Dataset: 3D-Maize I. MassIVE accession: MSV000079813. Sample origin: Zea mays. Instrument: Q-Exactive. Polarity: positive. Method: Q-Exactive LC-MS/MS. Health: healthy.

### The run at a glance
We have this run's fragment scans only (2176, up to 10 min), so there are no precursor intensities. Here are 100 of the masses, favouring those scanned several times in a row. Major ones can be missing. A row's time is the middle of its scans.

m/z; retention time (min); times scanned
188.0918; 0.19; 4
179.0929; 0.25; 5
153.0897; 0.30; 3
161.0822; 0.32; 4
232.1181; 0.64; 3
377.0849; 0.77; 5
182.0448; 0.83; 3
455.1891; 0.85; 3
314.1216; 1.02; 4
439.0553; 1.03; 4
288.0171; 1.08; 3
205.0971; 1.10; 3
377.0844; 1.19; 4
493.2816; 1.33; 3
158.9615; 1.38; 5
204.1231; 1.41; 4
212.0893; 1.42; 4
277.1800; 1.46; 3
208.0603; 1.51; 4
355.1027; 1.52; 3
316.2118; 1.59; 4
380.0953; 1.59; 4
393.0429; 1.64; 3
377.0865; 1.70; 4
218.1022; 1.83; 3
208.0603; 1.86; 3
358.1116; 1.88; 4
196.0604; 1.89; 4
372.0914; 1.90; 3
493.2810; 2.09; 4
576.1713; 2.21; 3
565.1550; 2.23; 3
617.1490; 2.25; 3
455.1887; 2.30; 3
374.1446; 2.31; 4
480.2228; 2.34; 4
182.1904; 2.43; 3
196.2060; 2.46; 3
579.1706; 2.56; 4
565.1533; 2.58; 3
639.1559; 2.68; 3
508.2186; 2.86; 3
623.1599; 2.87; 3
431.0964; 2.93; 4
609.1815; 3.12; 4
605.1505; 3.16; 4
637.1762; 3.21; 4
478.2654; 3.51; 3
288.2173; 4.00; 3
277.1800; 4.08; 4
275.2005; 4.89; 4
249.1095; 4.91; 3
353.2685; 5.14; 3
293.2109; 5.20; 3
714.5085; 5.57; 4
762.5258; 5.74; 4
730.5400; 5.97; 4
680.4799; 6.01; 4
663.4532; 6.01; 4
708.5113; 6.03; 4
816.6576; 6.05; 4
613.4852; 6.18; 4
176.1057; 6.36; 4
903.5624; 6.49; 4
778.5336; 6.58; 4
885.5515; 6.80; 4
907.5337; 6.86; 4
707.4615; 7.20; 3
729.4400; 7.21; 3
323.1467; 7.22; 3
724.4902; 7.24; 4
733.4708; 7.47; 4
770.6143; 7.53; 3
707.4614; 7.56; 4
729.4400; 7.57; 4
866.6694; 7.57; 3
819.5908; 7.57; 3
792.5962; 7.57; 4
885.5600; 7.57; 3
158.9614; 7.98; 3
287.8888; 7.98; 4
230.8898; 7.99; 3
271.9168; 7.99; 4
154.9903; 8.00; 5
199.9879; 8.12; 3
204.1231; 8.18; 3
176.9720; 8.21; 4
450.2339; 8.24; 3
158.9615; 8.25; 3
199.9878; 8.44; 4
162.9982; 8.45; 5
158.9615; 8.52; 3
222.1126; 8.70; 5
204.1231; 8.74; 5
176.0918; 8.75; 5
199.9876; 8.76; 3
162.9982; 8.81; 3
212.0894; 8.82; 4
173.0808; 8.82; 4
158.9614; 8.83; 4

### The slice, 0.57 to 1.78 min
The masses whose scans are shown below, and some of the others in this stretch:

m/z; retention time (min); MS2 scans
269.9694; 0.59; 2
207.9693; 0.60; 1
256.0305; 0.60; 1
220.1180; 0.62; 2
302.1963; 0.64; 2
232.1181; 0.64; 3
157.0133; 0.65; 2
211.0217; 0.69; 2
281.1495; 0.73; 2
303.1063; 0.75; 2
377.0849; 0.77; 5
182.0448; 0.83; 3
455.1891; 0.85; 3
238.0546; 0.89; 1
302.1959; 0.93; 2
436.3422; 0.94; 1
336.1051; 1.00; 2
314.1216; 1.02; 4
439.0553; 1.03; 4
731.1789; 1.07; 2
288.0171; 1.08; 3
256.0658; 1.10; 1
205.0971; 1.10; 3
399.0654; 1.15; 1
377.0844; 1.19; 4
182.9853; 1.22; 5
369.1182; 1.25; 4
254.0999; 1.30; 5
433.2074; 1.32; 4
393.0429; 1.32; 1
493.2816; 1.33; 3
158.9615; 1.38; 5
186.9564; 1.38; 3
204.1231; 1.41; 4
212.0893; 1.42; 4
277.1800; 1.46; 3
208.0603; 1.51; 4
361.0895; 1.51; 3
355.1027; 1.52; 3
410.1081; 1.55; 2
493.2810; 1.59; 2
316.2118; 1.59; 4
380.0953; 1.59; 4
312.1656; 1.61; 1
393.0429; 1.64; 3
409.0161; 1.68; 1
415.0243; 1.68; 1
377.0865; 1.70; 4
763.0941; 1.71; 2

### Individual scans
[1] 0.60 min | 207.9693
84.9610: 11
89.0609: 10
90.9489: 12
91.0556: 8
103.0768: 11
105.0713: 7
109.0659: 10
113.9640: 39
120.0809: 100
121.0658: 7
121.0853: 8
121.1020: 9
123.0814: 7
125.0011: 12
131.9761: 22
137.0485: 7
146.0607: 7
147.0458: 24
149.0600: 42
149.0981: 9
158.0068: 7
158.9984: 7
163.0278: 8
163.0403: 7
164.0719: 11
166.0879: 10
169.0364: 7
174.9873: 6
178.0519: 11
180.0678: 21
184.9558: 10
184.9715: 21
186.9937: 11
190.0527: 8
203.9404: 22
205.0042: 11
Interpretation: Likely inorganic or metal-containing ion. A better scan would help confirm this. (p = 0.78)

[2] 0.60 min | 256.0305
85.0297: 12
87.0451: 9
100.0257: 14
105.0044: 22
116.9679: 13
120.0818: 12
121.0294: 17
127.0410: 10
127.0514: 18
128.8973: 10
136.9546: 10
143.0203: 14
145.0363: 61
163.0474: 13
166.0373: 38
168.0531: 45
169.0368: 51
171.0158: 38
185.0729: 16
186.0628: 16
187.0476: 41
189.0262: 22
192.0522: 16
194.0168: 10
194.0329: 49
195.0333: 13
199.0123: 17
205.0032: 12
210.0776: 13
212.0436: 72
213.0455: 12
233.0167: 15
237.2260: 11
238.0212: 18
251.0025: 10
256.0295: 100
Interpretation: Losses from the precursor: H2O to 238.0212. Fragments with one fitting formula: 120.0818 C8H10N+. Often a marker: 120.0818 (phenylalanine immonium); isomers are possible. No confident formula. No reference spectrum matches.

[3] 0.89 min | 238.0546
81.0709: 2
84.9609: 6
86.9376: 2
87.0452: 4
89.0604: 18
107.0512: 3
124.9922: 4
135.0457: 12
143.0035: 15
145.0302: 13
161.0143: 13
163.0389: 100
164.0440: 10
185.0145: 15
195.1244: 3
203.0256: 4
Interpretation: Probably not a sample metabolite as such: calcium adduct ion, CaC7H18O4S+. (p = 0.61)

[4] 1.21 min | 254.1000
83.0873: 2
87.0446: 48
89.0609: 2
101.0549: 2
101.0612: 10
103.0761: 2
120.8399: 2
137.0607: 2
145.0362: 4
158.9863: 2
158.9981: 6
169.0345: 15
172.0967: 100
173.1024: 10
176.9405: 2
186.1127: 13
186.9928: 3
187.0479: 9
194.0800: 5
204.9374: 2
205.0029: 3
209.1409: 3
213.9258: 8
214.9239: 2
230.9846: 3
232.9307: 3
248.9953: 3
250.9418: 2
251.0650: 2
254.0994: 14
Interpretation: Tentatively 2-[acetyl(2-acetyloxyethyl)amino]ethyl acetate, CC(=O)OCCN(CCOC(C)=O)C(C)=O (C10H17NO5, [M+Na]+). (p = 0.62).
Fragment ions: 87.0446 C4H7O2+; 172.0967 C8H14NO3+ loss of C2H3NaO2; 186.1127 C9H16NO3+ loss of CHNaO2; 194.0800 C8H13NNaO3+ loss of C2H4O2; 254.0994 C10H17NNaO5+ (precursor)
Ranked candidates for C10H17NO5 [M+Na]+: 2-[acetyl(2-acetyloxyethyl)amino]ethyl acetate, CC(=O)OCCN(CCOC(C)=O)C(C)=O, p=62%; other, p=38%

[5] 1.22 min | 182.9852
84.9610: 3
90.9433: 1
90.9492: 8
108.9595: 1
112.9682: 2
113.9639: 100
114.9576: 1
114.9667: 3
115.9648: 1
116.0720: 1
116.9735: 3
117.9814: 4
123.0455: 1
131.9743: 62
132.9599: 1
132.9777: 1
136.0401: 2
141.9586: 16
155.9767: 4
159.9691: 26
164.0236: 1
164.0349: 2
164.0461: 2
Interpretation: Likely inorganic or metal-containing ion. (p = 0.80)

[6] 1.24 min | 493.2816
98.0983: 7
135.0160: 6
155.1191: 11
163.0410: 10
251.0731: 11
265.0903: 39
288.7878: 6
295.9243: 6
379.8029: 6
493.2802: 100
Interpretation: Tentatively O=C1C2c3cc(ccc3OC2c2ccc(O)cc2)C2CC(O)=NCCCN1CCCCNCCCN2 or a related isomer (C28H36N4O4, [M+H]+). (p = 0.51). Likely class: 2-arylbenzofuran flavonoids. A better scan would help confirm this.
Fragment ions: 155.1191 C8H15N2O+; 265.0903 C20H11N+•; 493.2802 C28H37N4O4+ (precursor)
Ranked candidates for C28H36N4O4 [M+H]+: O=C1C2c3cc(ccc3OC2c2ccc(O)cc2)C2CC(O)=NCCCN1CCCCNCCCN2, p=30%; O=C1CC2NCCCCNCCCN(CCCN1)C(=O)C1c3cc2ccc3OC1c1ccc(O)cc1, p=7%; O=C1CC2NCCCNCCCCN(CCCN1)C(=O)C=Cc1ccc(O)c(c1)Oc1ccc2cc1, p=6%; O=C1CC2NCCCNCCCCN(CCCN1)C(=O)C1c3c(cccc32)OC1c1ccc(O)cc1, p=5%; other, p=52%

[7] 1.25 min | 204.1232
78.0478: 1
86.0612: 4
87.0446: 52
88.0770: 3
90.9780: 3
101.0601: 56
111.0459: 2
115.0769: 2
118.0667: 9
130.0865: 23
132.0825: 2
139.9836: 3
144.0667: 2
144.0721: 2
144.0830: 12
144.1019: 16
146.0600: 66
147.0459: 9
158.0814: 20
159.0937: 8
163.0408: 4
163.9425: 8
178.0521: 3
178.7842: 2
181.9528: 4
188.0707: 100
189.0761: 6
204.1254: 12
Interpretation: Ion formula probably C9H18NO4+.

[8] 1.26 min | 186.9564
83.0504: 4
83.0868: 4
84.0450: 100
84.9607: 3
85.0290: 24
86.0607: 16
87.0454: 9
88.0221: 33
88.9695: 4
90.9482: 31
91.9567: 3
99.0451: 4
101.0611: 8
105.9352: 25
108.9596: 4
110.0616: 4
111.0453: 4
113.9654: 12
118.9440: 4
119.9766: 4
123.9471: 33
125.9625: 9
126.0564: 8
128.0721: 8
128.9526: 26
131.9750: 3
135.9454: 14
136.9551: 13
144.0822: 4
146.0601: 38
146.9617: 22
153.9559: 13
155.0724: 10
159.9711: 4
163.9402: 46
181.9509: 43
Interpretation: Likely inorganic or metal-containing ion. (p = 0.80)

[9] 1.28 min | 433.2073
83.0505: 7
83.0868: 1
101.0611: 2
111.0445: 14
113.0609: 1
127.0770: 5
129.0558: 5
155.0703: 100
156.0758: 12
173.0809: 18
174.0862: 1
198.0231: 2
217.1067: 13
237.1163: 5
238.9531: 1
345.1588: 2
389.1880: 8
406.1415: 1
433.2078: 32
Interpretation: Tentatively 1,4,7,14,17,20-hexaoxacyclohexacosane-8,13,21,26-tetrone, O=C1CCCCC(=O)OCCOCCOC(=O)CCCCC(=O)OCCOCCO1 (C20H32O10, [M+H]+). (p = 0.66). Likely class: Carboxylic acids and derivatives.
Fragment ions: 111.0445 C6H7O2+; 129.0558 C6H9O3+; 155.0703 C8H11O3+; 173.0809 C8H13O4+; 217.1067 C10H17O5+; 433.2078 C20H33O10+ (precursor)
Ranked candidates for C20H32O10 [M+H]+: 1,4,7,14,17,20-hexaoxacyclohexacosane-8,13,21,26-tetrone, O=C1CCCCC(=O)OCCOCCOC(=O)CCCCC(=O)OCCOCCO1, p=66%; other, p=34%

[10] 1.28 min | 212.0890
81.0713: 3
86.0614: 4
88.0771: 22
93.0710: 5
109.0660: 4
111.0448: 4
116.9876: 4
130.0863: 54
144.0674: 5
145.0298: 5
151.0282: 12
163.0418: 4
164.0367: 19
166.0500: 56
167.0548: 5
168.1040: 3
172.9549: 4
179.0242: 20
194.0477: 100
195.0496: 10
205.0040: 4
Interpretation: Ion formula probably C8H15NNaO4+. Some main peaks are unassigned, so the spectrum may be mixed.

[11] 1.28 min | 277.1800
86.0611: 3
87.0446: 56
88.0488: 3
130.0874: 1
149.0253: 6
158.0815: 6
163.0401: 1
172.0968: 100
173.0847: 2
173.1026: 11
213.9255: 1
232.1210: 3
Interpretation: Fragments with one fitting formula: 87.0446 C4H7O2+. No confident formula. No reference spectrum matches.

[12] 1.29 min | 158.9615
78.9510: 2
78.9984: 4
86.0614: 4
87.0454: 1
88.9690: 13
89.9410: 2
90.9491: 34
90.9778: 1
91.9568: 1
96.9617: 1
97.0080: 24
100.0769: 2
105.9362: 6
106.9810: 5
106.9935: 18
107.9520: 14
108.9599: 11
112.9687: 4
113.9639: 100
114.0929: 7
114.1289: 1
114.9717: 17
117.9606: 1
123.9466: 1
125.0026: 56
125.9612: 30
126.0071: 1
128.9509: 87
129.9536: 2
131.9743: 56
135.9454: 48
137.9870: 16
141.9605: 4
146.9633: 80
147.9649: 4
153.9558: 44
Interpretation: Likely salt cluster ion. (p = 0.80)

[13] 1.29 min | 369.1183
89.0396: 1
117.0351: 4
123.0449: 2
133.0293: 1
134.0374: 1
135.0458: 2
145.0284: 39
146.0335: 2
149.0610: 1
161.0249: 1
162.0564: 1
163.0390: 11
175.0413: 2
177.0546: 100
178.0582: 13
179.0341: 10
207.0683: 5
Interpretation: Tentatively 3-O-Feruloylquinic acid, COc1cc(C=CC(=O)OC2CC(O)(C(=O)O)CC(O)C2O)ccc1O (C17H20O9, [M+H]+). (p = 0.68). Likely class: Organooxygen compounds.
Fragment ions: 145.0284 C9H5O2+; 163.0390 C9H7O3+; 177.0546 C10H9O3+; 179.0341 C9H7O4+
Ranked candidates for C17H20O9 [M+H]+: 3-O-Feruloylquinic acid, COc1cc(C=CC(=O)OC2CC(O)(C(=O)O)CC(O)C2O)ccc1O, p=68%; COc1ccc(C=CC(=O)OC2CC(O)(C(=O)O)CC(O)C2O)cc1O, p=8%; 4-Feruloylquinic acid, COc1cc(C=CC(=O)OC2C(O)CC(O)(C(=O)O)CC2O)ccc1O, p=4%; other, p=20%

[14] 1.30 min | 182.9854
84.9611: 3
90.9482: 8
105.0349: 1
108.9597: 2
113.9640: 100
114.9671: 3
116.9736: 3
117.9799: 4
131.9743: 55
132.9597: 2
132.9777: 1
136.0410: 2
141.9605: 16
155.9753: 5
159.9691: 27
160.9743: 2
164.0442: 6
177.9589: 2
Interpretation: Likely inorganic or metal-containing ion. (p = 0.80)

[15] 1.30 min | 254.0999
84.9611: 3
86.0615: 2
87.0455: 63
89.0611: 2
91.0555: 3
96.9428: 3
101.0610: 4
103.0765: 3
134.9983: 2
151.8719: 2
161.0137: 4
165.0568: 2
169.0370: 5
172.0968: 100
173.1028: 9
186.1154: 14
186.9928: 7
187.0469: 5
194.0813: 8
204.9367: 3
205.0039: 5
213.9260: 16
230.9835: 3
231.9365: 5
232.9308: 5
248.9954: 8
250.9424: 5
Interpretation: Ion C10H17NNaO5+, likely [M+Na]+ of C10H17NO5; structure open. (p = 0.75).
Fragment ions: 101.0610 C5H9O2+; 172.0968 C8H14NO3+ loss of C2H3NaO2; 194.0813 C10H12NO3+
Ranked candidates for C10H17NO5 [M+Na]+: 2-[acetyl(2-acetyloxyethyl)amino]ethyl acetate, CC(=O)OCCN(CCOC(C)=O)C(C)=O, p=45%; other, p=55%

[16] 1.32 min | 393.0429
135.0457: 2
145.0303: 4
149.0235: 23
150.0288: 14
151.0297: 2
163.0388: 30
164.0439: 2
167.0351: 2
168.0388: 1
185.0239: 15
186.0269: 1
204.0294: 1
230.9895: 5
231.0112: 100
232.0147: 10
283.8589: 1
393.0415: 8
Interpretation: Tentatively 2-O-Caffeoylhydroxycitric acid, O=C(O)CC(O)(C(=O)O)C(OC(=O)C=Cc1ccc(O)c(O)c1)C(=O)O (C15H14O11, [M+Na]+). (p = 0.59).
Fragment ions: 149.0235 C8H5O3+; 163.0388 C9H7O3+; 231.0112 C6H8NaO8+; 393.0415 C15H14NaO11+ (precursor)
Ranked candidates for C15H14O11 [M+Na]+: 2-O-Caffeoylhydroxycitric acid, O=C(O)CC(O)(C(=O)O)C(OC(=O)C=Cc1ccc(O)c(O)c1)C(=O)O, p=59%; other, p=41%

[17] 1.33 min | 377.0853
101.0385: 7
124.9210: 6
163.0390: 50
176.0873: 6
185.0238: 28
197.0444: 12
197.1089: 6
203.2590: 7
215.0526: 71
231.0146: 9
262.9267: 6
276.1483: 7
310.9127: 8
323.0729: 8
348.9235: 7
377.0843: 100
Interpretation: Likely Chlorogenic Acid, O=C(C=Cc1ccc(O)c(O)c1)OC1CC(O)(C(=O)O)CC(O)C1O (C16H18O9, [M+Na]+). (p = 0.71). Likely class: Organooxygen compounds.
Fragment ions: 101.0385 C8H5+; 163.0390 C9H7O3+ caffeoyl acylium; 197.0444 C9H9O5+; 215.0526 C7H12NaO6+; 231.0146 C8H7O8+; 377.0843 C16H18NaO9+ (precursor)
Ranked candidates for C16H18O9 [M+Na]+: Chlorogenic Acid, O=C(C=Cc1ccc(O)c(O)c1)OC1CC(O)(C(=O)O)CC(O)C1O, p=71%; Cryptochlorogenic acid, O=C(C=Cc1ccc(O)c(O)c1)OC1C(O)CC(O)(C(=O)O)CC1O, p=5%; 1-Caffeoylquinic acid, O=C(C=Cc1ccc(O)c(O)c1)OC1(C(=O)O)CC(O)C(O)C(O)C1, p=3%; other, p=21%

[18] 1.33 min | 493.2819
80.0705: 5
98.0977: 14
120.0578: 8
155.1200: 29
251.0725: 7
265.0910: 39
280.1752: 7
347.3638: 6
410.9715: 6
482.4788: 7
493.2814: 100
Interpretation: Composition C28H37N4O4+; not identified further. A better scan would help confirm this.

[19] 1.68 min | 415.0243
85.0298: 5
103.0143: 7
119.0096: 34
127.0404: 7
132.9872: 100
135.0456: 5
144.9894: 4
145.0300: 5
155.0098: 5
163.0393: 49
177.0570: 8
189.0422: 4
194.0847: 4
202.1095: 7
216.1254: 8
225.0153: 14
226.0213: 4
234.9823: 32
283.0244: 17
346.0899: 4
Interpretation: Ranked ion formulas (unconfirmed): C13H16N2NaO8S2+ 0.35. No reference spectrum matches.

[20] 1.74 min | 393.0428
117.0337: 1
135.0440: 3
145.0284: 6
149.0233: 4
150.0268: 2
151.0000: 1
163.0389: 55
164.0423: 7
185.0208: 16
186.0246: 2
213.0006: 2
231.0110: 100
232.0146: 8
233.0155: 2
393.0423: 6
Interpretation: Tentatively 2-O-Caffeoylhydroxycitric acid, O=C(O)CC(O)(C(=O)O)C(OC(=O)C=Cc1ccc(O)c(O)c1)C(=O)O (C15H14O11, [M+Na]+). (p = 0.59).
Fragment ions: 145.0284 C9H5O2+; 149.0233 C8H5O3+; 163.0389 C9H7O3+; 185.0208 C9H6NaO3+; 231.0110 C6H8NaO8+; 393.0423 C15H14NaO11+ (precursor)
Ranked candidates for C15H14O11 [M+Na]+: 2-O-Caffeoylhydroxycitric acid, O=C(O)CC(O)(C(=O)O)C(OC(=O)C=Cc1ccc(O)c(O)c1)C(=O)O, p=59%; other, p=41%

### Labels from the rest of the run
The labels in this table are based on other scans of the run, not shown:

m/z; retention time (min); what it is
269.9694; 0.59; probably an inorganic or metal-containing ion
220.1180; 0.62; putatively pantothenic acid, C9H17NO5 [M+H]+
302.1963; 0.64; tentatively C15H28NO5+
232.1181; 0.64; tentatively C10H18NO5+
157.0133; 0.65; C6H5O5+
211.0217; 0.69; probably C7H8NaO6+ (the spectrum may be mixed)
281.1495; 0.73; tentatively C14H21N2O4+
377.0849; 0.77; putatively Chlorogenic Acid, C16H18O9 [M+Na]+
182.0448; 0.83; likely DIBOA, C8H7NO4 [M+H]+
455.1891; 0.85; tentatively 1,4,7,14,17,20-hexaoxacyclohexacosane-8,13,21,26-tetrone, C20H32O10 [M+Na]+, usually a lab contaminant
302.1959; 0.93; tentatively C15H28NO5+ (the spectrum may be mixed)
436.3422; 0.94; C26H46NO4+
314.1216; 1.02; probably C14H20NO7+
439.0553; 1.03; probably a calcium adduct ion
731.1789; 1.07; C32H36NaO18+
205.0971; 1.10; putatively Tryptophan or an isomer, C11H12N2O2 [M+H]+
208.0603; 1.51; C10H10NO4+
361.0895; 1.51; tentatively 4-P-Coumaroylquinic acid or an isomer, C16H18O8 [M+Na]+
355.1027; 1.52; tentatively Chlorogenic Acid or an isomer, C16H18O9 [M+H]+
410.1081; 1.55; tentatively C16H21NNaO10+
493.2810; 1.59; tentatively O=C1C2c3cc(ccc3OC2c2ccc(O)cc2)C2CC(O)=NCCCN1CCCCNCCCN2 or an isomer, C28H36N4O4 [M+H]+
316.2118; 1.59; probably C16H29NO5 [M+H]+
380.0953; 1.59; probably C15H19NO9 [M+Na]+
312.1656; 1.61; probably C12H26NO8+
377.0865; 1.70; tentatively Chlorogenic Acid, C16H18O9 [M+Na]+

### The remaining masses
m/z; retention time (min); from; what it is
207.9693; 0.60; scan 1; probably an inorganic or metal-containing ion
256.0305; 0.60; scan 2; no label
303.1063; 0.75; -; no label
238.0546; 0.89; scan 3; probably a calcium adduct ion
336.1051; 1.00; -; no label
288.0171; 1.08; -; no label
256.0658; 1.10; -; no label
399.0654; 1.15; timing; probably [M+2Na-H]+ of the molecule that gives 377.0844 (likely Chlorogenic Acid)
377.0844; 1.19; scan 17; likely Chlorogenic Acid, C16H18O9 [M+Na]+
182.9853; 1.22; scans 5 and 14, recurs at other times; probably an inorganic or metal-containing ion (perhaps background, or a peak's tail)
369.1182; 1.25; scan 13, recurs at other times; tentatively 3-O-Feruloylquinic acid, C17H20O9 [M+H]+ (perhaps background, or a peak's tail)
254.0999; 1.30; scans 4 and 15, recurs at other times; tentatively 2-[acetyl(2-acetyloxyethyl)amino]ethyl acetate, C10H17NO5 [M+Na]+, usually a lab contaminant (perhaps background, or a peak's tail)
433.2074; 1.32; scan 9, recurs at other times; tentatively 1,4,7,14,17,20-hexaoxacyclohexacosane-8,13,21,26-tetrone, C20H32O10 [M+H]+, usually a lab contaminant (perhaps background, or a peak's tail)
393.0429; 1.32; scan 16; tentatively 2-O-Caffeoylhydroxycitric acid, C15H14O11 [M+Na]+
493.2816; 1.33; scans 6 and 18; tentatively O=C1C2c3cc(ccc3OC2c2ccc(O)cc2)C2CC(O)=NCCCN1CCCCNCCCN2 or an isomer, C28H36N4O4 [M+H]+
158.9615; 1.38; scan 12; probably a salt cluster ion
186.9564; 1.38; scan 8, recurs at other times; probably an inorganic or metal-containing ion (perhaps background, or a peak's tail)
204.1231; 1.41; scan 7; tentatively C9H18NO4+
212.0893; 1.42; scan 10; tentatively C8H15NNaO4+ (the spectrum may be mixed)
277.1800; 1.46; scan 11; no label
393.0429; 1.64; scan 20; tentatively 2-O-Caffeoylhydroxycitric acid, C15H14O11 [M+Na]+
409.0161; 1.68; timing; probably [M+K]+ of the molecule that gives 393.0429 (tentatively 2-O-Caffeoylhydroxycitric acid)
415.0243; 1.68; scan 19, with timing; probably [M+2Na-H]+ of the molecule that gives 393.0429 (tentatively 2-O-Caffeoylhydroxycitric acid)
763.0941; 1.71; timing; probably [2M+Na]+ of the molecule that gives 393.0429 (tentatively 2-O-Caffeoylhydroxycitric acid)

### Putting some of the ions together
- At 1.19 min, 2 masses probably come from one molecule, likely Chlorogenic Acid (C16H18O9): 377.0844 [M+Na]+ and 399.0654 [M+2Na-H]+.
- At 1.64 min, 4 masses probably come from one molecule, tentatively 2-O-Caffeoylhydroxycitric acid (C15H14O11): 393.0429 [M+Na]+, 409.0161 [M+K]+, 415.0243 [M+2Na-H]+ and 763.0941 [2M+Na]+.